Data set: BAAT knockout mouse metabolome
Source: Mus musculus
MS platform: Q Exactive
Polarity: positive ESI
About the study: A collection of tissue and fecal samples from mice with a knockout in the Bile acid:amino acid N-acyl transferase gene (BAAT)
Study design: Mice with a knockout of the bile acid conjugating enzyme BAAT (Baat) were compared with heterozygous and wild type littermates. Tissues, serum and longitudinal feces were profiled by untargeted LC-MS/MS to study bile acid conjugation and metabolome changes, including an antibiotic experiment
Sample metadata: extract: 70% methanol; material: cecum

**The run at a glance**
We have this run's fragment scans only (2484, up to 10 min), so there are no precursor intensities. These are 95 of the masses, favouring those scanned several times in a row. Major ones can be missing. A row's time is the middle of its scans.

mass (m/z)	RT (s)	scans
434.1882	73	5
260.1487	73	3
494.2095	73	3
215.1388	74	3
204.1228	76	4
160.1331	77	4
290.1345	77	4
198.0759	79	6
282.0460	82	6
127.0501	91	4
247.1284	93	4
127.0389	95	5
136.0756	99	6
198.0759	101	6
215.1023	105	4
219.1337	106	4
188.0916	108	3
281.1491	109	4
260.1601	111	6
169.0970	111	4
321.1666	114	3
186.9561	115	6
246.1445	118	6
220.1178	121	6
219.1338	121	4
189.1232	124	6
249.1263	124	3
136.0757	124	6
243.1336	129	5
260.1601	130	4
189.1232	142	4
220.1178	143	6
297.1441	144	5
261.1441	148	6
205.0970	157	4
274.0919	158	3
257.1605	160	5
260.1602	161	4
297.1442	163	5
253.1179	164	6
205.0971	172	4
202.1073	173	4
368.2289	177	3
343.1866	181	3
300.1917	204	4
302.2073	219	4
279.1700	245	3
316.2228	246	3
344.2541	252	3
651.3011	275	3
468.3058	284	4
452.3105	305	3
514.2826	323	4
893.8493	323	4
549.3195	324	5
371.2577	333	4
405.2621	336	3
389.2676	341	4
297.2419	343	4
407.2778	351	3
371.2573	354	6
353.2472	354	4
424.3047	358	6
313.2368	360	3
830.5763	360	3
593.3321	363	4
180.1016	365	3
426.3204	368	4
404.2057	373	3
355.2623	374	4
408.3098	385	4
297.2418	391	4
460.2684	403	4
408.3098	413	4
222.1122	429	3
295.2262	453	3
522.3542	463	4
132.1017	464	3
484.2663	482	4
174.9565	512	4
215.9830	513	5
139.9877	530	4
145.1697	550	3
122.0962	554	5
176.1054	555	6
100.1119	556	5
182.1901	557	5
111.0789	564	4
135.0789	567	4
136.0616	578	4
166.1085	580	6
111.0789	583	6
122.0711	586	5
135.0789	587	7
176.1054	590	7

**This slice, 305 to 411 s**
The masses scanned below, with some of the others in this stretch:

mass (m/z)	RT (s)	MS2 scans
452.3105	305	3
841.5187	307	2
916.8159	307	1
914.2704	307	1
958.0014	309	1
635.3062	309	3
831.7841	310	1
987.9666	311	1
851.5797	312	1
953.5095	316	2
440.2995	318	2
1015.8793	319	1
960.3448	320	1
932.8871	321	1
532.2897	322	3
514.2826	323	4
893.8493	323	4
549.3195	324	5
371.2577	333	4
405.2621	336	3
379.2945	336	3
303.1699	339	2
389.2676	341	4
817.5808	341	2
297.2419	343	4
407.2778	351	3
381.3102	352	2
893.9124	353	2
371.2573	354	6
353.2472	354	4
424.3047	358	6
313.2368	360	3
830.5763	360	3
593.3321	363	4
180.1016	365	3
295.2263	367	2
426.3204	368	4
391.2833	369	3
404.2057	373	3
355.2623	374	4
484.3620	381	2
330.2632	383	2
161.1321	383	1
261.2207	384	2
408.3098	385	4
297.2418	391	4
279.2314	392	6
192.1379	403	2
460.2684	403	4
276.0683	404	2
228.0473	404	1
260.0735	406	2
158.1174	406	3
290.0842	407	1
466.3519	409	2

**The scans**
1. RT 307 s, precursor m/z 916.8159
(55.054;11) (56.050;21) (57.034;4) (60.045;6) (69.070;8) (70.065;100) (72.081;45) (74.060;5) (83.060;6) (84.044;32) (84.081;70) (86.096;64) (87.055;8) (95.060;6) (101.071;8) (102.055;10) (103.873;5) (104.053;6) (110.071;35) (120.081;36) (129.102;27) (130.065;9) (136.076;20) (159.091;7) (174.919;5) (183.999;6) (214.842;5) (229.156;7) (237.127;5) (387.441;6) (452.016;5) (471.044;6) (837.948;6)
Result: By mass alone: 159.091 C10H11N2+, 136.076 C8H10NO+, 130.065 C9H8N+, 129.102 C6H13N2O+, 120.081 C8H10N+, 110.071 C5H8N3+, 102.055 C4H8NO2+, 101.071 C4H9N2O+, 95.060 C5H7N2+, 87.055 C3H7N2O+, 86.096 C5H12N+, 84.081 C5H10N+, 84.044 C4H6NO+, 83.060 C4H7N2+, 74.060 C3H8NO+, 72.081 C4H10N+, 70.065 C4H8N+, 69.070 C5H9+, 60.045 C2H6NO+, 56.050 C3H6N+, 55.054 C4H7+. No confident formula. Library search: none.

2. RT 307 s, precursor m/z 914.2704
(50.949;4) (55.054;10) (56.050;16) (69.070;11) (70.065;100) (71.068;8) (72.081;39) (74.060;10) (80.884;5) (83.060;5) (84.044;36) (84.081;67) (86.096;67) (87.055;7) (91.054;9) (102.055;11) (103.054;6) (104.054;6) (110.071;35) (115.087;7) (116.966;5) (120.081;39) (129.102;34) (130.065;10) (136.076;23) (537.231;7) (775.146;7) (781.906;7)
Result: By mass alone: 136.076 C8H10NO+, 130.065 C9H8N+, 129.102 C6H13N2O+, 120.081 C8H10N+, 115.087 C5H11N2O+, 110.071 C5H8N3+, 103.054 C8H7+, 102.055 C4H8NO2+, 91.054 C7H7+, 87.055 C3H7N2O+, 86.096 C5H12N+, 84.081 C5H10N+, 84.044 C4H6NO+, 74.060 C3H8NO+, 72.081 C4H10N+, 70.065 C4H8N+, 69.070 C5H9+, 56.050 C3H6N+, 55.054 C4H7+. No confident formula. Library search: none.

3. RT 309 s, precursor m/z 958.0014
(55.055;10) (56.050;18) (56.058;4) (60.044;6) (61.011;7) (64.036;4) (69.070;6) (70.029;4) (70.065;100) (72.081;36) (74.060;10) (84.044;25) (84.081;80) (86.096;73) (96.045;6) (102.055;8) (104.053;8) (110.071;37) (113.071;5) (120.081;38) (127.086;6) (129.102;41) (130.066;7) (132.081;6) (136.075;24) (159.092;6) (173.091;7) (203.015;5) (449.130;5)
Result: By mass alone: 173.091 C7H13N2O3+, 159.092 C10H11N2+, 136.075 C8H10NO+, 132.081 C9H10N+, 130.066 C9H8N+, 129.102 C6H13N2O+, 120.081 C8H10N+, 113.071 C5H9N2O+, 110.071 C5H8N3+, 102.055 C4H8NO2+, 86.096 C5H12N+, 84.081 C5H10N+, 84.044 C4H6NO+, 74.060 C3H8NO+, 72.081 C4H10N+, 70.065 C4H8N+, 69.070 C5H9+, 60.044 C2H6NO+, 56.050 C3H6N+, 55.055 C4H7+. No confident formula. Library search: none.

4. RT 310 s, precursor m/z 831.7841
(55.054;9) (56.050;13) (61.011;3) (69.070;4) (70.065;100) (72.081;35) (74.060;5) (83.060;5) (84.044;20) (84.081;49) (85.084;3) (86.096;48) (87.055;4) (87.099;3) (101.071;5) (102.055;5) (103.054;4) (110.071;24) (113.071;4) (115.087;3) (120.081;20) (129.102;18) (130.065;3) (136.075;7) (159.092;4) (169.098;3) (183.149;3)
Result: By mass alone: 136.075 C8H10NO+, 129.102 C6H13N2O+, 120.081 C8H10N+, 110.071 C5H8N3+, 86.096 C5H12N+, 84.081 C5H10N+, 84.044 C4H6NO+, 74.060 C3H8NO+, 72.081 C4H10N+, 70.065 C4H8N+, 56.050 C3H6N+, 55.054 C4H7+. No confident formula. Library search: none.

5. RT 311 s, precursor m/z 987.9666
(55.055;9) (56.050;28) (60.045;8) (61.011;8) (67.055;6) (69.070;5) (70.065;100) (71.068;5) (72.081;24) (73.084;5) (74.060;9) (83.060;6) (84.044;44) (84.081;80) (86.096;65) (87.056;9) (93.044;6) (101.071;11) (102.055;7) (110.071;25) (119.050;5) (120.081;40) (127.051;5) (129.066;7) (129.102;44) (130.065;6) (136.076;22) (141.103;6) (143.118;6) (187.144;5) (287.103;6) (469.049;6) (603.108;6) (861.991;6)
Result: By mass alone: 136.076 C8H10NO+, 130.065 C9H8N+, 129.102 C6H13N2O+, 129.066 C5H9N2O2+, 127.051 C5H7N2O2+, 120.081 C8H10N+, 110.071 C5H8N3+, 102.055 C4H8NO2+, 101.071 C4H9N2O+, 93.044 C5H5N2+, 87.056 C3H7N2O+, 86.096 C5H12N+, 84.081 C5H10N+, 84.044 C4H6NO+, 83.060 C4H7N2+, 74.060 C3H8NO+, 72.081 C4H10N+, 70.065 C4H8N+, 67.055 C5H7+, 60.045 C2H6NO+, 56.050 C3H6N+, 55.055 C4H7+. No confident formula. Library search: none.

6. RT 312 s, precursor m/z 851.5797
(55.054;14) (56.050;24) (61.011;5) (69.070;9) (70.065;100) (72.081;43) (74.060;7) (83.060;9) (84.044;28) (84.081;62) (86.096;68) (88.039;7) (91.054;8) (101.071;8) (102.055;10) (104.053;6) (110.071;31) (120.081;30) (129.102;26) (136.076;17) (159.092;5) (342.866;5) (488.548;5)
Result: By mass alone: 159.092 C10H11N2+, 136.076 C8H10NO+, 129.102 C6H13N2O+, 120.081 C8H10N+, 110.071 C5H8N3+, 102.055 C4H8NO2+, 101.071 C4H9N2O+, 91.054 C7H7+, 88.039 C3H6NO2+, 86.096 C5H12N+, 84.081 C5H10N+, 84.044 C4H6NO+, 83.060 C4H7N2+, 74.060 C3H8NO+, 72.081 C4H10N+, 70.065 C4H8N+, 69.070 C5H9+, 56.050 C3H6N+, 55.054 C4H7+. No confident formula. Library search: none.

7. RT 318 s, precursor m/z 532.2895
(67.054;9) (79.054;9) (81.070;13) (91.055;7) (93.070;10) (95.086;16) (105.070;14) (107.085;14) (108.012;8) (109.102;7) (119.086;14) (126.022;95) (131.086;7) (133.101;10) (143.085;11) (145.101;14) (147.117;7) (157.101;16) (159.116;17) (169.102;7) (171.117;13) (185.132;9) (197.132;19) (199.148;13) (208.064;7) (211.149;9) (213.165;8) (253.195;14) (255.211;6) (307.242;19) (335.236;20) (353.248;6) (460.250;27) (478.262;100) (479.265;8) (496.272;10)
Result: By mass alone: 171.117 C13H15+, 159.116 C12H15+, 157.101 C12H13+, 147.117 C11H15+, 145.101 C11H13+, 143.085 C11H11+, 133.101 C10H13+, 119.086 C9H11+, 109.102 C8H13+, 107.085 C8H11+, 105.070 C8H9+, 95.086 C7H11+, 93.070 C7H9+, 91.055 C7H7+, 81.070 C6H9+, 79.054 C6H7+, 67.054 C5H7+. No confident formula. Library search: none.

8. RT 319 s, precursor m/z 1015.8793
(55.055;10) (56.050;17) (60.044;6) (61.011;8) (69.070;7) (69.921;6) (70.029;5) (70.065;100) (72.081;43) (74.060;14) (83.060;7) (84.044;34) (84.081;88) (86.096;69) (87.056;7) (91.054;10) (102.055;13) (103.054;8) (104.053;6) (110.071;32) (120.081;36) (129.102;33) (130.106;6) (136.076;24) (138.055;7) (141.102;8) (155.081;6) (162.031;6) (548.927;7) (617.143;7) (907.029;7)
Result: By mass alone: 155.081 C7H11N2O2+, 141.102 C7H13N2O+, 138.055 C7H8NO2+, 129.102 C6H13N2O+, 120.081 C8H10N+, 110.071 C5H8N3+, 103.054 C8H7+, 102.055 C4H8NO2+, 91.054 C7H7+, 87.056 C3H7N2O+, 86.096 C5H12N+, 84.081 C5H10N+, 84.044 C4H6NO+, 83.060 C4H7N2+, 74.060 C3H8NO+, 72.081 C4H10N+, 70.065 C4H8N+, 70.029 C3H4NO+, 69.070 C5H9+, 60.044 C2H6NO+, 56.050 C3H6N+, 55.055 C4H7+. No confident formula. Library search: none.

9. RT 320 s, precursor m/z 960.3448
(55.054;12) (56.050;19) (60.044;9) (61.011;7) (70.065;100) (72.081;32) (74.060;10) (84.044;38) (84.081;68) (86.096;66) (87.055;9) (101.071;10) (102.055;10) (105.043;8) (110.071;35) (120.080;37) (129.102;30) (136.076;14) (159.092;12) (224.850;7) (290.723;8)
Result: By mass alone: 159.092 C10H11N2+, 129.102 C6H13N2O+, 120.080 C8H10N+, 110.071 C5H8N3+, 102.055 C4H8NO2+, 101.071 C4H9N2O+, 87.055 C3H7N2O+, 86.096 C5H12N+, 84.081 C5H10N+, 84.044 C4H6NO+, 74.060 C3H8NO+, 72.081 C4H10N+, 70.065 C4H8N+, 60.044 C2H6NO+, 56.050 C3H6N+, 55.054 C4H7+. No confident formula. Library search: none.

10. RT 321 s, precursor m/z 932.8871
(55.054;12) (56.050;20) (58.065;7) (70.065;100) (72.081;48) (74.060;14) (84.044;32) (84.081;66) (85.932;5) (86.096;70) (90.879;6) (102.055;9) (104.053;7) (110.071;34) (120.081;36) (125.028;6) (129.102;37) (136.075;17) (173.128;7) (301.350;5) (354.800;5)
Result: By mass alone: 173.128 C8H17N2O2+, 136.075 C8H10NO+, 129.102 C6H13N2O+, 120.081 C8H10N+, 110.071 C5H8N3+, 102.055 C4H8NO2+, 86.096 C5H12N+, 84.081 C5H10N+, 84.044 C4H6NO+, 74.060 C3H8NO+, 72.081 C4H10N+, 70.065 C4H8N+, 58.065 C3H8N+, 56.050 C3H6N+, 55.054 C4H7+. No confident formula. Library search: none.

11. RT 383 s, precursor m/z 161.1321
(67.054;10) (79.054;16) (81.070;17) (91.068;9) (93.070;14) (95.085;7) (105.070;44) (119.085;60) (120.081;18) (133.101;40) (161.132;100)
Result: Losses from the precursor: C2H4 to 133.101, C3H6 to 119.085, C4H8 to 105.070, C5H8 to 93.070. Formula candidates: C12H17+, score 0.90. Assuming C12H17+: fragment formulas: 133.101 C10H13+, 119.085 C9H11+, 105.070 C8H9+, 95.085 C7H11+, 93.070 C7H9+, 81.070 C6H9+, 79.054 C6H7+, 67.054 C5H7+. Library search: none.

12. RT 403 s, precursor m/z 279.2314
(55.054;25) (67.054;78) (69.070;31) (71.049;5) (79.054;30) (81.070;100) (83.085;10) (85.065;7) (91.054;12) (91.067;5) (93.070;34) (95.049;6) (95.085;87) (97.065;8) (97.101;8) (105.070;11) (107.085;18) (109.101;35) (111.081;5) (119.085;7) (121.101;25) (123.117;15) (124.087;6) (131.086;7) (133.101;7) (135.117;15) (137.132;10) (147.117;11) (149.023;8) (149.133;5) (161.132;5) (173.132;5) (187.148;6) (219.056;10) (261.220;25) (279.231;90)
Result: The ion is C18H31O2+. Class: Fatty Acyls.
Peaks:
  55.054 = C4H7+
  67.054 = C5H7+
  69.070 = C5H9+
  71.049 = C4H7O+
  79.054 = C6H7+
  81.070 = C6H9+
  83.085 = C6H11+
  85.065 = C5H9O+
  91.054 = C7H7+
  93.070 = C7H9+
  95.049 = C6H7O+
  95.085 = C7H11+
  97.065 = C6H9O+
  97.101 = C7H13+
  105.070 = C8H9+
  107.085 = C8H11+
  109.101 = C8H13+
  111.081 = C7H11O+
  119.085 = C9H11+
  121.101 = C9H13+
  123.117 = C9H15+
  131.086 = C10H11+
  133.101 = C10H13+
  135.117 = C10H15+
  137.132 = C10H17+
  147.117 = C11H15+
  149.133 = C11H17+
  161.132 = C12H17+
  261.220 = C18H29O+
  279.231 = C18H31O2+ (precursor)

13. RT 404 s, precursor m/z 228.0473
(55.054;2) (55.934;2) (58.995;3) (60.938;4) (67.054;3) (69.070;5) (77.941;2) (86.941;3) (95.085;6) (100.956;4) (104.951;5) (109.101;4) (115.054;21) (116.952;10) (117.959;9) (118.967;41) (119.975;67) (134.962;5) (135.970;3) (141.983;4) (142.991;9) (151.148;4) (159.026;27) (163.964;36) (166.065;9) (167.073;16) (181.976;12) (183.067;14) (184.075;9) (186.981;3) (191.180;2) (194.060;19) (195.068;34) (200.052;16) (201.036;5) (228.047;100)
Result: Ion formula probably C13H10NOS+. This spectrum alone may not be enough to confirm it.

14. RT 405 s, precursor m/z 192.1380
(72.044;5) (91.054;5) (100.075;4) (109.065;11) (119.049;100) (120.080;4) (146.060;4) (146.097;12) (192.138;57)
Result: C12H17NO, seen as [M+H]+. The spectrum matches DEET, c1(C(=O)N(CC)CC)cccc(C)c1 (MSI level 2).
Peaks:
  72.044 = C3H6NO+
  91.054 = C7H7+
  100.075 = C5H10NO+
  109.065 = C7H9O+
  119.049 = C8H7O+
  192.138 = C12H18NO+ (precursor)

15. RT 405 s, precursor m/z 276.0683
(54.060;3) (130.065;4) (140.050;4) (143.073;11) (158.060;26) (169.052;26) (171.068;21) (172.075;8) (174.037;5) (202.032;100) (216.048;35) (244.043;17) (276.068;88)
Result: The ion is C14H14NO3S+.
Peaks:
  143.073 = C10H9N+•
  158.060 = C10H8NO+
  169.052 = C11H7NO+•
  171.068 = C11H9NO+•
  172.075 = C11H10NO+
  174.037 = C10H8NS+
  202.032 = C11H8NOS+
  216.048 = C12H10NOS+
  244.043 = C13H10NO2S+
  276.068 = C14H14NO3S+ (precursor)

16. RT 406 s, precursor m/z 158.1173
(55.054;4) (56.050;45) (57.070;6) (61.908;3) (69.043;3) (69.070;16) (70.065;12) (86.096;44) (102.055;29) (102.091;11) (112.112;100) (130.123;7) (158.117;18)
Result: Likely formula C8H15NO2 ([M+H]+, ion C8H16NO2+).
Peaks:
  56.050 = C3H6N+
  57.070 = C4H9+
  69.070 = C5H9+
  70.065 = C4H8N+
  86.096 = C5H12N+
  102.055 = C4H8NO2+
  102.091 = C5H12NO+
  112.112 = C7H14N+
  130.123 = C7H16NO+
  158.117 = C8H16NO2+ (precursor)
Ranked candidates for C8H15NO2 [M+H]+:
  0.13 2-(ethenylamino)-4-methylpentanoic acid, C=CNC(CC(C)C)C(=O)O
  0.04 2-methyl-4-(2-methylpropyl)-1,3-oxazolidin-5-one, CC(C)CC1NC(C)OC1=O
  0.83 other

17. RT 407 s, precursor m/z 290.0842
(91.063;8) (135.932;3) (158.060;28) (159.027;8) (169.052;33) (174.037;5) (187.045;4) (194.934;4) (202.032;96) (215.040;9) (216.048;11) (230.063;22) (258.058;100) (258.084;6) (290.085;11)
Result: Likely formula C15H15NO3S ([M+H]+, ion C15H16NO3S+).
Peaks:
  158.060 = C10H8NO+
  159.027 = C10H7S+
  169.052 = C11H7NO+•
  174.037 = C10H8NS+
  202.032 = C11H8NOS+
  216.048 = C12H10NOS+
  230.063 = C13H12NOS+
  258.058 = C14H12NO2S+
  290.085 = C15H16NO3S+ (precursor)

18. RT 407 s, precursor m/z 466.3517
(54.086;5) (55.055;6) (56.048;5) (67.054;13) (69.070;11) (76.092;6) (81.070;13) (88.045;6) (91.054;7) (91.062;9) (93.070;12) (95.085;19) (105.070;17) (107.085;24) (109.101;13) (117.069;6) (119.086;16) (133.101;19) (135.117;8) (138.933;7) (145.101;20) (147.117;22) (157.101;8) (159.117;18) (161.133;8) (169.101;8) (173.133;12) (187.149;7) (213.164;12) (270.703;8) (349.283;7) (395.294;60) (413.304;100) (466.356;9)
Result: The ion is C27H48NO5+.
Peaks:
  55.055 = C4H7+
  67.054 = C5H7+
  69.070 = C5H9+
  81.070 = C6H9+
  91.054 = C7H7+
  93.070 = C7H9+
  95.085 = C7H11+
  105.070 = C8H9+
  107.085 = C8H11+
  109.101 = C8H13+
  117.069 = C9H9+
  119.086 = C9H11+
  133.101 = C10H13+
  135.117 = C10H15+
  145.101 = C11H13+
  147.117 = C11H15+
  157.101 = C12H13+
  159.117 = C12H15+
  161.133 = C12H17+
  169.101 = C13H13+
  173.133 = C13H17+
  187.149 = C14H19+
  213.164 = C16H21+
  395.294 = C27H39O2+
  413.304 = C27H41O3+
  466.356 = C27H48NO5+ (precursor)

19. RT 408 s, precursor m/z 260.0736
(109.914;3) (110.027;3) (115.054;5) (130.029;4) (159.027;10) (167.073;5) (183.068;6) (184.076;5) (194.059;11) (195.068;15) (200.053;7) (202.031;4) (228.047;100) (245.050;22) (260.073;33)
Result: The ion is C14H14NO2S+.
Peaks:
  115.054 = C9H7+
  159.027 = C10H7S+
  184.076 = C12H10NO+
  194.059 = C13H8NO+
  195.068 = C13H9NO+•
  200.053 = C12H10NS+
  228.047 = C13H10NOS+
  245.050 = C13H11NO2S+•
  260.073 = C14H14NO2S+ (precursor)

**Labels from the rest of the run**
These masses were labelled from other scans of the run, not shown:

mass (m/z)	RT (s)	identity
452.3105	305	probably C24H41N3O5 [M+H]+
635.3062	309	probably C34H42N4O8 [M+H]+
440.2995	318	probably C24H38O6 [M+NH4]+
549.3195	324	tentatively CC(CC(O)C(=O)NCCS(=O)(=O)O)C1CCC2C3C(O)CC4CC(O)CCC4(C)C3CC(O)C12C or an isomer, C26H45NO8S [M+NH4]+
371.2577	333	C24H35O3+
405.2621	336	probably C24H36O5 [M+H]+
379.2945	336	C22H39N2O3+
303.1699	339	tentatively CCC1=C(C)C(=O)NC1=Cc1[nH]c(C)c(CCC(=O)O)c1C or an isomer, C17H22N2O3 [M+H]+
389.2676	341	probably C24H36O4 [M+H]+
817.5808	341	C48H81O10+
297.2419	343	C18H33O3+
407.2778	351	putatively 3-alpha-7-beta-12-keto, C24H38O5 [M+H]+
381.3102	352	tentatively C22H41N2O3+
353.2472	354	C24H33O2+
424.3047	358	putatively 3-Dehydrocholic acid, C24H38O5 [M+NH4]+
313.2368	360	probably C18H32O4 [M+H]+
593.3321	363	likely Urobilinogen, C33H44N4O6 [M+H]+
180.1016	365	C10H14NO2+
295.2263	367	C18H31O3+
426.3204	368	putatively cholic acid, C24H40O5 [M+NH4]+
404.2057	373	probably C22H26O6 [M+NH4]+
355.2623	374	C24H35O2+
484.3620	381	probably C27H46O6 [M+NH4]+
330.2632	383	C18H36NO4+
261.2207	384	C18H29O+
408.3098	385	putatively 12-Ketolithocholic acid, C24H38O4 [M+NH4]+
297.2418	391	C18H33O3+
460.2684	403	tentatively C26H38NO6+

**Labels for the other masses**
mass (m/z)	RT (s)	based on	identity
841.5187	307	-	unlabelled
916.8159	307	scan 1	unlabelled
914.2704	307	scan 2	unlabelled
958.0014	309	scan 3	unlabelled
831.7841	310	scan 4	unlabelled
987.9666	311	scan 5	unlabelled
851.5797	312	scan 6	unlabelled
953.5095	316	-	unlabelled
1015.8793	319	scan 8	unlabelled
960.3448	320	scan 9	unlabelled
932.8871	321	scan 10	unlabelled
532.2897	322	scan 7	unlabelled
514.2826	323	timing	probably [M+H-H2O]+ of the molecule that gives 549.3195 (C26H45NO8S)
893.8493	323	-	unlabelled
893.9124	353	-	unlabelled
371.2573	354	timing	probably [M+H-2H2O]+ of the molecule that gives 407.2778 (putatively 3-alpha-7-beta-12-keto)
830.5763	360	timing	probably [2M+NH4]+ of the molecule that gives 424.3047 (putatively 3-Dehydrocholic acid)
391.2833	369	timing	probably [M+H-H2O]+ of the molecule that gives 426.3204 (putatively cholic acid)
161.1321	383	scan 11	unlabelled
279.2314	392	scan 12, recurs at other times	C18H31O2+ (perhaps background, or a peak's tail)
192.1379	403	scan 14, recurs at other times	putatively DEET, C12H17NO [M+H]+ (perhaps background, or a peak's tail)
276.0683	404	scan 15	C14H14NO3S+
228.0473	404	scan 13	tentatively C13H10NOS+
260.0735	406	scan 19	C14H14NO2S+
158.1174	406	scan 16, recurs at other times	probably C8H15NO2 [M+H]+ (perhaps background, or a peak's tail)
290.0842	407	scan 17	probably C15H15NO3S [M+H]+
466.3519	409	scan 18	C27H48NO5+

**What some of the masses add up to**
- At 324 s, 2 masses probably come from one molecule, tentatively CC(CC(O)C(=O)NCCS(=O)(=O)O)C1CCC2C3C(O)CC4CC(O)CCC4(C)C3CC(O)C12C or an isomer (C26H45NO8S): 549.3195 [M+NH4]+ and 514.2826 [M+H-H2O]+.
- At 351 s, 2 masses probably come from one molecule, putatively 3-alpha-7-beta-12-keto (C24H38O5): 407.2778 [M+H]+ and 371.2573 [M+H-2H2O]+.
- At 358 s, 2 masses probably come from one molecule, putatively 3-Dehydrocholic acid (C24H38O5): 424.3047 [M+NH4]+ and 830.5763 [2M+NH4]+.
- At 368 s, 2 masses probably come from one molecule, putatively cholic acid (C24H40O5): 426.3204 [M+NH4]+ and 391.2833 [M+H-H2O]+.